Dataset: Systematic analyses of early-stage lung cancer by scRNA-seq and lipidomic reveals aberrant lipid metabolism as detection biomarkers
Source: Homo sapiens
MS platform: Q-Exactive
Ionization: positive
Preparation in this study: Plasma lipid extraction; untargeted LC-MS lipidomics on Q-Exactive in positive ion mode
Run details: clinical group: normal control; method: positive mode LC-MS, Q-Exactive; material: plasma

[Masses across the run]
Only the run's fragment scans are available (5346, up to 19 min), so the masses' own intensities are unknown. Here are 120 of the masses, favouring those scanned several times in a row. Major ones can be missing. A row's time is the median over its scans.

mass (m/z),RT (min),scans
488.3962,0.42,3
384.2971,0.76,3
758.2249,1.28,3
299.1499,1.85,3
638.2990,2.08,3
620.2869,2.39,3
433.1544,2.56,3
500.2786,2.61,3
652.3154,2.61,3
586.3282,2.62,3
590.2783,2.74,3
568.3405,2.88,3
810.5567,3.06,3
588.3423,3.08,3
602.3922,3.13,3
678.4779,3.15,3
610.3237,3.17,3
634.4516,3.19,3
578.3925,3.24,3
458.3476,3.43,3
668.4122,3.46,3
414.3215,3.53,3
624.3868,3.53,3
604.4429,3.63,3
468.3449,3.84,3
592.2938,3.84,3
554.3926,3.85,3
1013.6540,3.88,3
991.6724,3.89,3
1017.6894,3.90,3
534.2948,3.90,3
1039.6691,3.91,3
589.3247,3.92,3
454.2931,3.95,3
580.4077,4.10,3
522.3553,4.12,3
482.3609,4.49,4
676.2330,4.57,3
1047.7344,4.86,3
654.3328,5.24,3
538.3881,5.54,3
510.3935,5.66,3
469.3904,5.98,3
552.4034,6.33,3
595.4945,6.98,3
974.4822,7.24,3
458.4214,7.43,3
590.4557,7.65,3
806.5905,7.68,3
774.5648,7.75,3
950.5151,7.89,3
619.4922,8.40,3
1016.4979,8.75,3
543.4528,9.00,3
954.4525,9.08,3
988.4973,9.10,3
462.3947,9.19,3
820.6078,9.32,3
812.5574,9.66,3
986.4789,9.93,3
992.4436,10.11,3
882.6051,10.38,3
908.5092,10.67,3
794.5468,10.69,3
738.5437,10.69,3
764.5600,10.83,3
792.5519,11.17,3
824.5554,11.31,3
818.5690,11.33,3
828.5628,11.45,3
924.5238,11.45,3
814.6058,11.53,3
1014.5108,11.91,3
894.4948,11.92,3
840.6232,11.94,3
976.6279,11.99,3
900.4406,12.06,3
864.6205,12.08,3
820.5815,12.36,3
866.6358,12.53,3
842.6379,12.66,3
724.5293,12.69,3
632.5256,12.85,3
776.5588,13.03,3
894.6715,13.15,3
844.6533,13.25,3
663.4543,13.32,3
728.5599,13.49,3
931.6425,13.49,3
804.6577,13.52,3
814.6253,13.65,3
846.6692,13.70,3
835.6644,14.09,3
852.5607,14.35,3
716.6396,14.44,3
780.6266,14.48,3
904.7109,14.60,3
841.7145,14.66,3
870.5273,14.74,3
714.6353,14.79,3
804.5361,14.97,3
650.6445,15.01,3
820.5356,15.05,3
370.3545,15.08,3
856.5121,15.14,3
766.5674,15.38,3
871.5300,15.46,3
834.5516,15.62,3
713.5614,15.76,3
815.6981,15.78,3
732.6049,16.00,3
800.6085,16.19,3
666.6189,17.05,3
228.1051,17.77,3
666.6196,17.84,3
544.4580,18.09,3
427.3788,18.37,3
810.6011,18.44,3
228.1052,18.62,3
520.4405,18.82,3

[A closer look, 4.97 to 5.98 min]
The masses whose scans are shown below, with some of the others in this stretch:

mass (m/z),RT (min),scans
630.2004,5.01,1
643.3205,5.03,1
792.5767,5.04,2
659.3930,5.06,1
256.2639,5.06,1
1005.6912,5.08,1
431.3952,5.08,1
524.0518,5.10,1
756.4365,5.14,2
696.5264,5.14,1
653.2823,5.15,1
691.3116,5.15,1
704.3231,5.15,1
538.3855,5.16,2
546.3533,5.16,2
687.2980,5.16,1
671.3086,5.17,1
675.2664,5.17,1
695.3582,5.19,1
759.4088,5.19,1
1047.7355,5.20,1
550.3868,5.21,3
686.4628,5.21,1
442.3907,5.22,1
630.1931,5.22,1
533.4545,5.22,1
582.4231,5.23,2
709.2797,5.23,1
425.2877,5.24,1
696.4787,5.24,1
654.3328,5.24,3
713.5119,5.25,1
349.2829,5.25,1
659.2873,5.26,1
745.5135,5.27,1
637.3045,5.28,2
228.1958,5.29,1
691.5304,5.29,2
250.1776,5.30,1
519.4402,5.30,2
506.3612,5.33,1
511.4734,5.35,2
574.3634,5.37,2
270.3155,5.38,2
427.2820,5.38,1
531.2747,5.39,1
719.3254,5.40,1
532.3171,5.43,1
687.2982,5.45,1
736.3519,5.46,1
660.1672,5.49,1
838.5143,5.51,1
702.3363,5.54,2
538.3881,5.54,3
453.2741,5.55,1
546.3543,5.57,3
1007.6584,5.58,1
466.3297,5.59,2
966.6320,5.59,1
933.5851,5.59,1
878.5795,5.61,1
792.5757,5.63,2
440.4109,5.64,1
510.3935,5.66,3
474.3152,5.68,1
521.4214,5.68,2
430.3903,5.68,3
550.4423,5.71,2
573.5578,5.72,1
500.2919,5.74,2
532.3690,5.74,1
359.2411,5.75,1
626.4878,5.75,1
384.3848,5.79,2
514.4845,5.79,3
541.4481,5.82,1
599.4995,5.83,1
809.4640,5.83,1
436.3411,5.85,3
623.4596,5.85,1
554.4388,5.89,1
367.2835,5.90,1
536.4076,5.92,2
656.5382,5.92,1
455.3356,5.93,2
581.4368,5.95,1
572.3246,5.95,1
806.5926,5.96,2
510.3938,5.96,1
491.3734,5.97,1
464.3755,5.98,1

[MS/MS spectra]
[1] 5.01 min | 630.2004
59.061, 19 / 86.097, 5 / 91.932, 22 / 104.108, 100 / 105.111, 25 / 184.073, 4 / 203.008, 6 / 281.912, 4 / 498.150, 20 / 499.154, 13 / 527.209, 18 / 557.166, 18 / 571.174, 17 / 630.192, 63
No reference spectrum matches. No confident formula. Small ions: 104.108 C5H14NO+, 59.061 C2H7N2+. Possible markers: 104.108 (choline).

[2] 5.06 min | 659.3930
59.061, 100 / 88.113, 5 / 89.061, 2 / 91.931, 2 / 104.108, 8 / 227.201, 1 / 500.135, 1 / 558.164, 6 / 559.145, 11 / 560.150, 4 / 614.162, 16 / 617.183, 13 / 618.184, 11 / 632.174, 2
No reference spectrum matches. No confident formula. Small ions: 104.108 C5H14NO+, 59.061 C2H7N2+.

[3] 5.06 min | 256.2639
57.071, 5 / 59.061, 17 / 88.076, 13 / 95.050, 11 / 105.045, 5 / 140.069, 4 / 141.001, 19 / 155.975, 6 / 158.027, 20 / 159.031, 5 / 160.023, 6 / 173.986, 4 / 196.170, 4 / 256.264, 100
Ion C16H34NO+, likely [M+H]+ of C16H33NO; structure open.

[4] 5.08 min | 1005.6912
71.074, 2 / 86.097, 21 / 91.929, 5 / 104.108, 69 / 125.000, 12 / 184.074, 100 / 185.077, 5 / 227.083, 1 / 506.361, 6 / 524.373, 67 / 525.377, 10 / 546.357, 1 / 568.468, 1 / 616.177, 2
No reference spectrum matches. No confident formula. Small ions: 104.108 C5H14NO+, 86.097 C5H12N+. Possible markers: 104.108 (choline).

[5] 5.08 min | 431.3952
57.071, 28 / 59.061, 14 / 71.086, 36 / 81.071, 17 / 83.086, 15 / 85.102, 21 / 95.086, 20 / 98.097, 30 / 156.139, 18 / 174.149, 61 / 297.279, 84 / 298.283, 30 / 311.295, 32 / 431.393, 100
Best ion formula, uncertain: C25H52NO4+. The selected precursor is its M+1 isotope peak. (p = 0.56)

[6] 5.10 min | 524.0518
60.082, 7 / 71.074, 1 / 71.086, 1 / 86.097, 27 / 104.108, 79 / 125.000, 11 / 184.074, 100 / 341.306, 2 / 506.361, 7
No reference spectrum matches. Formula candidates: C20H24BrNNaO9+ 0.12. Small ions: 104.108 C5H14NO+, 86.097 C5H12N+, 60.082 C3H10N+. Possible markers: 104.108 (choline).

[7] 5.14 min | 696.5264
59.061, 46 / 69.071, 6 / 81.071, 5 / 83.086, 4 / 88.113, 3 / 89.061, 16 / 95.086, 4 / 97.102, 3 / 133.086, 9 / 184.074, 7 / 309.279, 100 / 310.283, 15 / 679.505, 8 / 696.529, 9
Tentatively CCCCCCCCC=CCCCCCCCC(=O)OCCOCCOCCOCCOCCOCCOCCOCCOCCO or a related isomer (C36H70O11, [M+NH4]+). (p = 0.62). Class: Fatty Acyls.
Peak formulas, by exact mass:
- m/z 696.529 C36H74NO11+ precursor
- m/z 679.505 C36H71O11+
- m/z 309.279 C20H37O2+
- m/z 133.086 C6H13O3+
- m/z 95.086 C7H11+
- m/z 89.061 C4H9O2+
- m/z 81.071 C6H9+
- m/z 69.071 C5H9+

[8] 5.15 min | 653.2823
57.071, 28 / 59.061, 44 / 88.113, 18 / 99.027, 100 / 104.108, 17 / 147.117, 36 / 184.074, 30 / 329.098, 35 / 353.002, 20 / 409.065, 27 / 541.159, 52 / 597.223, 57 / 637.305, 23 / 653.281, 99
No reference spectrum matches. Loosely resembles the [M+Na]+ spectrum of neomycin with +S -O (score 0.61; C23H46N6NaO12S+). No confident formula. Precursor loses C4H8 to 597.223. Small ions: 147.117 C11H15+, 104.108 C5H14NO+, 88.113 C5H14N+, 59.061 C2H7N2+, 57.071 C4H9+. Possible markers: 104.108 (choline).

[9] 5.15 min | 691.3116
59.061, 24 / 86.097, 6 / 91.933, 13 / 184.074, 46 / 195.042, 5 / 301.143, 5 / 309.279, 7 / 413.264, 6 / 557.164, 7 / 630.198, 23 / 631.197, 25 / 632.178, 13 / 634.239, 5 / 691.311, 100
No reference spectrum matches. No confident formula. Small ions: 86.097 C5H12N+, 59.061 C2H7N2+.

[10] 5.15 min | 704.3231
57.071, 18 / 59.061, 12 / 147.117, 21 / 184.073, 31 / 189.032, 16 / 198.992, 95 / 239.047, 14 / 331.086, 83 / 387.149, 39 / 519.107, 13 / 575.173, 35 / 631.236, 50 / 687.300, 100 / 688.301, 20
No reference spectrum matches. No confident formula. Precursor loses NH3 to 687.300. Small ions: 59.061 C2H7N2+, 57.071 C4H9+.

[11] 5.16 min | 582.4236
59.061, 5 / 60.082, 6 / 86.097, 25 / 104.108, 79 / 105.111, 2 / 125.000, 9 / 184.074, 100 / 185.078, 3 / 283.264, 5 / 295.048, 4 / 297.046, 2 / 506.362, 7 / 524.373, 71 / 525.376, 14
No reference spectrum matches. No confident formula. Small ions: 104.108 C5H14NO+, 86.097 C5H12N+, 60.082 C3H10N+. Possible markers: 104.108 (choline).

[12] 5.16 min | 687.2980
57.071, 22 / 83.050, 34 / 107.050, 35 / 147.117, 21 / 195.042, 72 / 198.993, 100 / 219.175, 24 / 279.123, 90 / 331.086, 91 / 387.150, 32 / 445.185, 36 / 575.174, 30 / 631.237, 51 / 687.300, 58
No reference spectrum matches. No confident formula. Precursor loses C4H8 to 631.237. Small ions: 147.117 C11H15+, 57.071 C4H9+.

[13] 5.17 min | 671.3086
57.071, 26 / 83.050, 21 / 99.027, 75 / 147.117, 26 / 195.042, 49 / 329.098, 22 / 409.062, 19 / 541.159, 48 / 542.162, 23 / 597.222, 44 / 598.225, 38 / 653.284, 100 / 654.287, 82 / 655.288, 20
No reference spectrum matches. No confident formula. Precursor loses NH3 to 654.287. Small ions: 147.117 C11H15+, 57.071 C4H9+.

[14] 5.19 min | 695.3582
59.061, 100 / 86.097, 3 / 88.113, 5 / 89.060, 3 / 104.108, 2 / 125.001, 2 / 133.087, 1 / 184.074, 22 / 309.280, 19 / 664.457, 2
Best ion formula, uncertain: C35H57N2O8P2+. Another ion of the same compound would help confirm this. (p = 0.69).
Peak formulas, by exact mass:
- m/z 309.280 C20H37O2+
- m/z 88.113 C5H14N+
- m/z 59.061 C2H7N2+

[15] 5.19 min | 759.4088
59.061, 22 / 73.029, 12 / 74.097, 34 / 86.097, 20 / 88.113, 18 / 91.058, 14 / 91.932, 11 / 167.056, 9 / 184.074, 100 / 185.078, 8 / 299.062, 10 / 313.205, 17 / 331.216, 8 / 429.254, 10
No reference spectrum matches. No confident formula. Small ions: 88.113 C5H14N+, 86.097 C5H12N+, 74.097 C4H12N+, 73.029 C3H5O2+, 59.061 C2H7N2+.

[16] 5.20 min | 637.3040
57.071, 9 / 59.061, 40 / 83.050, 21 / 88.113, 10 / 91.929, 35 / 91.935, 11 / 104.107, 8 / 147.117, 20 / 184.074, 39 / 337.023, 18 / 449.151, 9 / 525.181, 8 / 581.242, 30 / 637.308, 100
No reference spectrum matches. No confident formula. Precursor loses C4H8 to 581.242. Small ions: 147.117 C11H15+, 104.107 C5H14NO+, 88.113 C5H14N+, 59.061 C2H7N2+, 57.071 C4H9+. Possible markers: 104.107 (choline).

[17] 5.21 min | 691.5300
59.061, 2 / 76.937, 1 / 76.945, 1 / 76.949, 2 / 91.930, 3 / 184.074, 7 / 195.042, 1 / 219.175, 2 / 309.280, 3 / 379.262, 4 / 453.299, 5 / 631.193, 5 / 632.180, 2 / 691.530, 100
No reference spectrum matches. No confident formula. Small ions: 59.061 C2H7N2+.

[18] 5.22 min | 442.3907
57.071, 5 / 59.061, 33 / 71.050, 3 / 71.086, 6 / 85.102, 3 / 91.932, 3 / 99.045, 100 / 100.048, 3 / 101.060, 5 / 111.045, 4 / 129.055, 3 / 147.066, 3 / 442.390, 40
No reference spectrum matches. No confident formula. Small ions: 71.086 C5H11+, 59.061 C2H7N2+, 57.071 C4H9+.

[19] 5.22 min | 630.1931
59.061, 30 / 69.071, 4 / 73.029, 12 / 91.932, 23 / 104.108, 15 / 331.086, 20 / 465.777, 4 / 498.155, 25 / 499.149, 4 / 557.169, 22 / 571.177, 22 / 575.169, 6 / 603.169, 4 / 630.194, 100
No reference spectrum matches. No confident formula. Precursor loses C5H8O4 to 498.155. Small ions: 104.108 C5H14NO+, 73.029 C3H5O2+, 69.071 C5H9+, 59.061 C2H7N2+. Possible markers: 104.108 (choline).

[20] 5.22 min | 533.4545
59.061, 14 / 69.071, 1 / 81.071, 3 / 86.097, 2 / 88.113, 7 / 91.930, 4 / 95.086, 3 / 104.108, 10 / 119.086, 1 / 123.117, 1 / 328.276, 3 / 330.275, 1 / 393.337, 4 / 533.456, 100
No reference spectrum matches. No confident formula. Small ions: 123.117 C9H15+, 119.086 C9H11+, 104.108 C5H14NO+, 95.086 C7H11+, 88.113 C5H14N+, 86.097 C5H12N+, 81.071 C6H9+, 69.071 C5H9+, 59.061 C2H7N2+. Possible markers: 104.108 (choline).

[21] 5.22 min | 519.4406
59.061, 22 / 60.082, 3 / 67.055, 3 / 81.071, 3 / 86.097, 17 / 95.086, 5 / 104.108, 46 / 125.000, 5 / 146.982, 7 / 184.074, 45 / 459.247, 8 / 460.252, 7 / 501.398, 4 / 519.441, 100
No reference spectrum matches. No confident formula. Small ions: 104.108 C5H14NO+, 95.086 C7H11+, 86.097 C5H12N+, 81.071 C6H9+, 67.055 C5H7+, 60.082 C3H10N+, 59.061 C2H7N2+. Possible markers: 104.108 (choline).

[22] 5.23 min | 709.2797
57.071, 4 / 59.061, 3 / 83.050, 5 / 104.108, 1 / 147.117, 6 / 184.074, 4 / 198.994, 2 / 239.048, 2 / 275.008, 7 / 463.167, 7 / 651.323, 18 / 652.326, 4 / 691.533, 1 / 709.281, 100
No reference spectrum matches. No confident formula. Small ions: 147.117 C11H15+, 104.108 C5H14NO+, 59.061 C2H7N2+, 57.071 C4H9+.

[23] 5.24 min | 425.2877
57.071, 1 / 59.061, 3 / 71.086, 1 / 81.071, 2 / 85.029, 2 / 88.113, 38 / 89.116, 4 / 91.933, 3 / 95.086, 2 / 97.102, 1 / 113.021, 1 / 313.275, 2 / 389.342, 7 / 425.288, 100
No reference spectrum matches. No confident formula. Small ions: 88.113 C5H14N+, 59.061 C2H7N2+.

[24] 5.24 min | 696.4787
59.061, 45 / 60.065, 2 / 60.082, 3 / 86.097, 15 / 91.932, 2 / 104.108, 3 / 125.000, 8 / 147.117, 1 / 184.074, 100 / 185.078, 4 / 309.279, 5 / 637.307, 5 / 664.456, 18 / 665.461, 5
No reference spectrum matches. No confident formula. Precursor loses CH4O to 664.456. Small ions: 86.097 C5H12N+, 59.061 C2H7N2+.

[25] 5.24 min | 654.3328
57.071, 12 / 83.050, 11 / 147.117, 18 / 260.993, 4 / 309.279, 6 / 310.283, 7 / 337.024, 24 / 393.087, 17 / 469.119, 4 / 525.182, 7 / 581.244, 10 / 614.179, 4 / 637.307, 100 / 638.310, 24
[M+NH4]+ of C33H50O8P2; best candidate, uncertain: CC(C)(C)c1ccc(OP2(=O)OCC3(CO2)COP(=O)(Oc2ccc(C(C)(C)C)cc2C(C)(C)C)OC3)c(C(C)(C)C)c1. (p = 0.61).
Chance of each structure for C33H50O8P2 [M+NH4]+:
- CC(C)(C)c1ccc(OP2(=O)OCC3(CO2)COP(=O)(Oc2ccc(C(C)(C)C)cc2C(C)(C)C)OC3)c(C(C)(C)C)c1 (0.61)
- not listed (0.39)
Peak formulas, by exact mass:
- m/z 637.307 C33H51O8P2+
- m/z 581.244 C29H43O8P2+
- m/z 525.182 C25H35O8P2+
- m/z 393.087 C15H23O8P2+
- m/z 309.279 C20H37O2+
- m/z 147.117 C11H15+
- m/z 83.050 C5H7O+
- m/z 57.071 C4H9+

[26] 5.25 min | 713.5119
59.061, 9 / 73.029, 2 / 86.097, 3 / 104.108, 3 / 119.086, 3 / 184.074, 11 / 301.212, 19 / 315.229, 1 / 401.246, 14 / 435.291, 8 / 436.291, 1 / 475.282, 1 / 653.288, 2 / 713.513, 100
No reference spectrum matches. No confident formula. Small ions: 119.086 C9H11+, 104.108 C5H14NO+, 86.097 C5H12N+, 73.029 C3H5O2+, 59.061 C2H7N2+. Possible markers: 104.108 (choline).

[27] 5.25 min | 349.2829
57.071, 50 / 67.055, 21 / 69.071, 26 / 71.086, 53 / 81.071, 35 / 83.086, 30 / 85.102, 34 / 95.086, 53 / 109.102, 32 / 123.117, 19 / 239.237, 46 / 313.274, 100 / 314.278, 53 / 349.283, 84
Ion C19H38N2NaO2+, likely [M+Na]+ of C19H38N2O2; structure open. Another ion of the same compound would help confirm this. (p = 0.79).
Peak formulas, by exact mass:
- m/z 349.283 C19H38N2NaO2+ precursor
- m/z 239.237 C16H31O+
- m/z 123.117 C9H15+
- m/z 109.102 C8H13+
- m/z 95.086 C7H11+
- m/z 85.102 C6H13+
- m/z 83.086 C6H11+
- m/z 81.071 C6H9+
- m/z 71.086 C5H11+
- m/z 69.071 C5H9+
- m/z 67.055 C5H7+
- m/z 57.071 C4H9+

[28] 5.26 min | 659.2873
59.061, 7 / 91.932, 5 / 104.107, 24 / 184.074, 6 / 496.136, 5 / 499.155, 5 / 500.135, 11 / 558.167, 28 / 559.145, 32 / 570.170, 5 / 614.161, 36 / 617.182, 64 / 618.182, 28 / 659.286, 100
Elutes with scan 25, and together they fit one molecule, C33H50O8P2, as [M+NH4]+ there and [M+Na]+ here. The ion is then C33H50NaO8P2+.

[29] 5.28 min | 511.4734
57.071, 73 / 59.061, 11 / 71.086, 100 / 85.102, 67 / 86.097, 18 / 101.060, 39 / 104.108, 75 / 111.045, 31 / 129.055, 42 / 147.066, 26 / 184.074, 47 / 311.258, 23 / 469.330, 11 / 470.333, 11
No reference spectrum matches. No confident formula. Small ions: 104.108 C5H14NO+, 86.097 C5H12N+, 85.102 C6H13+, 71.086 C5H11+, 59.061 C2H7N2+, 57.071 C4H9+. Possible markers: 104.108 (choline).

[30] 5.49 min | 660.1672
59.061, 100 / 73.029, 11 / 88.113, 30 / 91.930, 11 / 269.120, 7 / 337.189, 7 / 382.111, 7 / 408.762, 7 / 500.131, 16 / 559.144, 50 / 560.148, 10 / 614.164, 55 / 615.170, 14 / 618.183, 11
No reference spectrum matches. No confident formula. Precursor loses CH2O2 to 614.164. Small ions: 88.113 C5H14N+, 73.029 C3H5O2+, 59.061 C2H7N2+.

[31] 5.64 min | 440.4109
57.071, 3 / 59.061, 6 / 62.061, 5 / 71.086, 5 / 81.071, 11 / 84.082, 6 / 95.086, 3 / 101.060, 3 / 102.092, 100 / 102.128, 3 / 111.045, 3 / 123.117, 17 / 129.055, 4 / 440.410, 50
Level 4: C27H53NO3 | [M+H]+.
Peak formulas, by exact mass:
- m/z 440.410 C27H54NO3+ precursor
- m/z 129.055 C6H9O3+
- m/z 123.117 C9H15+
- m/z 102.092 C5H12NO+
- m/z 84.082 C5H10N+
- m/z 81.071 C6H9+
- m/z 71.086 C5H11+
- m/z 62.061 C2H8NO+

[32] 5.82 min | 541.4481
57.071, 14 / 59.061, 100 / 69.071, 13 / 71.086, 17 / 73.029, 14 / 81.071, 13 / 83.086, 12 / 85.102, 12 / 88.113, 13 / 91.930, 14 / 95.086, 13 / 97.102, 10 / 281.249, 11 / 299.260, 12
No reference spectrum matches. No confident formula. Small ions: 97.102 C7H13+, 95.086 C7H11+, 88.113 C5H14N+, 85.102 C6H13+, 83.086 C6H11+, 81.071 C6H9+, 73.029 C3H5O2+, 71.086 C5H11+, 69.071 C5H9+, 59.061 C2H7N2+, 57.071 C4H9+.

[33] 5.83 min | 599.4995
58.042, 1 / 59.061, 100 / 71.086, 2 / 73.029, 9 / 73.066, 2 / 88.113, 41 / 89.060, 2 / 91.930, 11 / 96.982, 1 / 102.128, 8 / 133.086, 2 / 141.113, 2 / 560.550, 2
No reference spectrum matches. Formula candidates: C34H67N2O6+ 0.51. Assuming C34H67N2O6+: assigned product ions: 102.128 C6H16N+, 88.113 C5H14N+, 73.029 C3H5O2+, 59.061 C2H7N2+.

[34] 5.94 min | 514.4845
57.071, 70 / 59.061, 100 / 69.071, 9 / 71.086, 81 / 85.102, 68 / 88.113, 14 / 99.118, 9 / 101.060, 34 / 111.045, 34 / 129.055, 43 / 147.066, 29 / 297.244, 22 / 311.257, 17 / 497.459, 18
Ion C31H64NO4+, likely [M+NH4]+ of C31H60O4; structure open. (p = 0.97). Class: Fatty Acyls.
Chance of each structure for C31H60O4 [M+NH4]+:
- 1-O-dodecyl 6-O-tridecyl hexanedioate, CCCCCCCCCCCCCOC(=O)CCCCC(=O)OCCCCCCCCCCCC (0.11)
- CC(C)CCCCCCCCCCOC(=O)CCCCC(=O)OCCCCCCCCCC(C)C (in silico) (0.04)
- not listed (0.85)
Peak formulas, by exact mass:
- m/z 497.459 C31H61O4+
- m/z 147.066 C6H11O4+
- m/z 129.055 C6H9O3+
- m/z 111.045 C6H7O2+
- m/z 101.060 C5H9O2+
- m/z 99.118 C7H15+
- m/z 85.102 C6H13+
- m/z 71.086 C5H11+
- m/z 69.071 C5H9+
- m/z 57.071 C4H9+

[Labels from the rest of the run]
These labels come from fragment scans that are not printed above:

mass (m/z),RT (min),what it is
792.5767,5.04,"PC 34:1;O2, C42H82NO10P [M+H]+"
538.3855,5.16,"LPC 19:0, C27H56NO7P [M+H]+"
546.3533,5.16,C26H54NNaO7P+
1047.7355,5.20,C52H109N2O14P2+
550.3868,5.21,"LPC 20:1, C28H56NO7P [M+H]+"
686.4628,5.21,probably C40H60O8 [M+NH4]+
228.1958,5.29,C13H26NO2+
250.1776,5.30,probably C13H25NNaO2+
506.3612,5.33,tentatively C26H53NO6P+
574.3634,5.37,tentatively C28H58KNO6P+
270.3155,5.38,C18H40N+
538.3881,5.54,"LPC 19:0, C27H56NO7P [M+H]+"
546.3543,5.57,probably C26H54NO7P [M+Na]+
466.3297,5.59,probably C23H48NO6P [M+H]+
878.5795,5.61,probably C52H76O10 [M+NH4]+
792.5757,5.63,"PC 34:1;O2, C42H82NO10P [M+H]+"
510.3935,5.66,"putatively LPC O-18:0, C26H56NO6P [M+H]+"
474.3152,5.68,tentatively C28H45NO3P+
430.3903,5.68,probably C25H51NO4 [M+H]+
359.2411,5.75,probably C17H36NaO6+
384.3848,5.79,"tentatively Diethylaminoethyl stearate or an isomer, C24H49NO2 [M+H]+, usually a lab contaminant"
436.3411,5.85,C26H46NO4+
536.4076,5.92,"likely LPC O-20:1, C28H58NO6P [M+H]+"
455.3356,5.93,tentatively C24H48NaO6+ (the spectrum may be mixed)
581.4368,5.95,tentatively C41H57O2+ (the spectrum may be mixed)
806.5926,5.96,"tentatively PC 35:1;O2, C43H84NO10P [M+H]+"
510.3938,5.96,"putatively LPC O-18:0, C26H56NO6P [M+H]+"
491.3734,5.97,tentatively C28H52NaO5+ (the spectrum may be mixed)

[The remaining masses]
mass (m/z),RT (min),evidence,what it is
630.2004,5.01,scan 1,unassigned
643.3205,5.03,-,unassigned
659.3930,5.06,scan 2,unassigned
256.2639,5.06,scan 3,probably C16H33NO [M+H]+
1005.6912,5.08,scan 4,unassigned
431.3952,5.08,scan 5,perhaps an isotope peak of C25H52NO4+
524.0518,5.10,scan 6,unassigned
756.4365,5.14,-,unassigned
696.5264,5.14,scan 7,"tentatively CCCCCCCCC=CCCCCCCCC(=O)OCCOCCOCCOCCOCCOCCOCCOCCOCCO or an isomer, C36H70O11 [M+NH4]+, usually a lab contaminant"
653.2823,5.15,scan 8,unassigned
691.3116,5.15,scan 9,unassigned
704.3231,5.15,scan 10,unassigned
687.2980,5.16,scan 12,unassigned
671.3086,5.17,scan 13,unassigned
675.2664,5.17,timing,"probably [M+K]+ of the molecule that gives 654.3328 (C33H50O8P2), usually a lab contaminant"
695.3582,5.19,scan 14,tentatively C35H57N2O8P2+
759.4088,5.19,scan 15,unassigned
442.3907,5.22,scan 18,unassigned
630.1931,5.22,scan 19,unassigned
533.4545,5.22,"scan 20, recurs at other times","unassigned (perhaps background, or a peak's tail)"
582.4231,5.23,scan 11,unassigned
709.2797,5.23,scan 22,unassigned
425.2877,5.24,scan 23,unassigned
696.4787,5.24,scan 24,unassigned
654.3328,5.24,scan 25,"tentatively CC(C)(C)c1ccc(OP2(=O)OCC3(CO2)COP(=O)(Oc2ccc(C(C)(C)C)cc2C(C)(C)C)OC3)c(C(C)(C)C)c1, C33H50O8P2 [M+NH4]+, usually a lab contaminant"
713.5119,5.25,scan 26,unassigned
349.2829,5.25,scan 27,probably C19H38N2O2 [M+Na]+
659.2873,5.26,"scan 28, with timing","probably [M+Na]+ of the molecule that gives 654.3328 (C33H50O8P2), usually a lab contaminant"
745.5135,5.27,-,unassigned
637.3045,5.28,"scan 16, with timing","probably [M+H]+ of the molecule that gives 654.3328 (C33H50O8P2), usually a lab contaminant"
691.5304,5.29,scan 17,unassigned
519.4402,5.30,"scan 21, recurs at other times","unassigned (perhaps background, or a peak's tail)"
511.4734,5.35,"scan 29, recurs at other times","unassigned (perhaps background, or a peak's tail)"
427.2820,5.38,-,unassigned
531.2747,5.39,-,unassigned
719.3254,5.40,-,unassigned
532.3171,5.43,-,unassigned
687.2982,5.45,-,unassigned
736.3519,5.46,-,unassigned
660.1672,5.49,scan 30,unassigned
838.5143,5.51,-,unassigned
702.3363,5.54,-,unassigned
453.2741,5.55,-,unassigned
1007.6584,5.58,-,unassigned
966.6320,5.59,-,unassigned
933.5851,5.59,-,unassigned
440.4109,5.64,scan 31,probably C27H53NO3 [M+H]+
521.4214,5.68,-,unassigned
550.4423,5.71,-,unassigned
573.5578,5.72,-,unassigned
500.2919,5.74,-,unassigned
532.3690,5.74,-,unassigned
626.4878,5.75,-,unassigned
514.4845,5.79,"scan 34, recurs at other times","probably C31H60O4 [M+NH4]+ (perhaps background, or a peak's tail)"
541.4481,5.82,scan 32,unassigned
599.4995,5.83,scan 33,unassigned
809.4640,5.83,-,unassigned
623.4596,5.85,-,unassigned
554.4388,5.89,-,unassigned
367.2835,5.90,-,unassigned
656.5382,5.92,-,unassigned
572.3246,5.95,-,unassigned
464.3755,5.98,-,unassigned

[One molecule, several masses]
- At 5.24 min, 4 masses probably come from one molecule, tentatively CC(C)(C)c1ccc(OP2(=O)OCC3(CO2)COP(=O)(Oc2ccc(C(C)(C)C)cc2C(C)(C)C)OC3)c(C(C)(C)C)c1 (C33H50O8P2), usually a lab contaminant: 654.3328 [M+NH4]+, 637.3045 [M+H]+, 659.2873 [M+Na]+ and 675.2664 [M+K]+.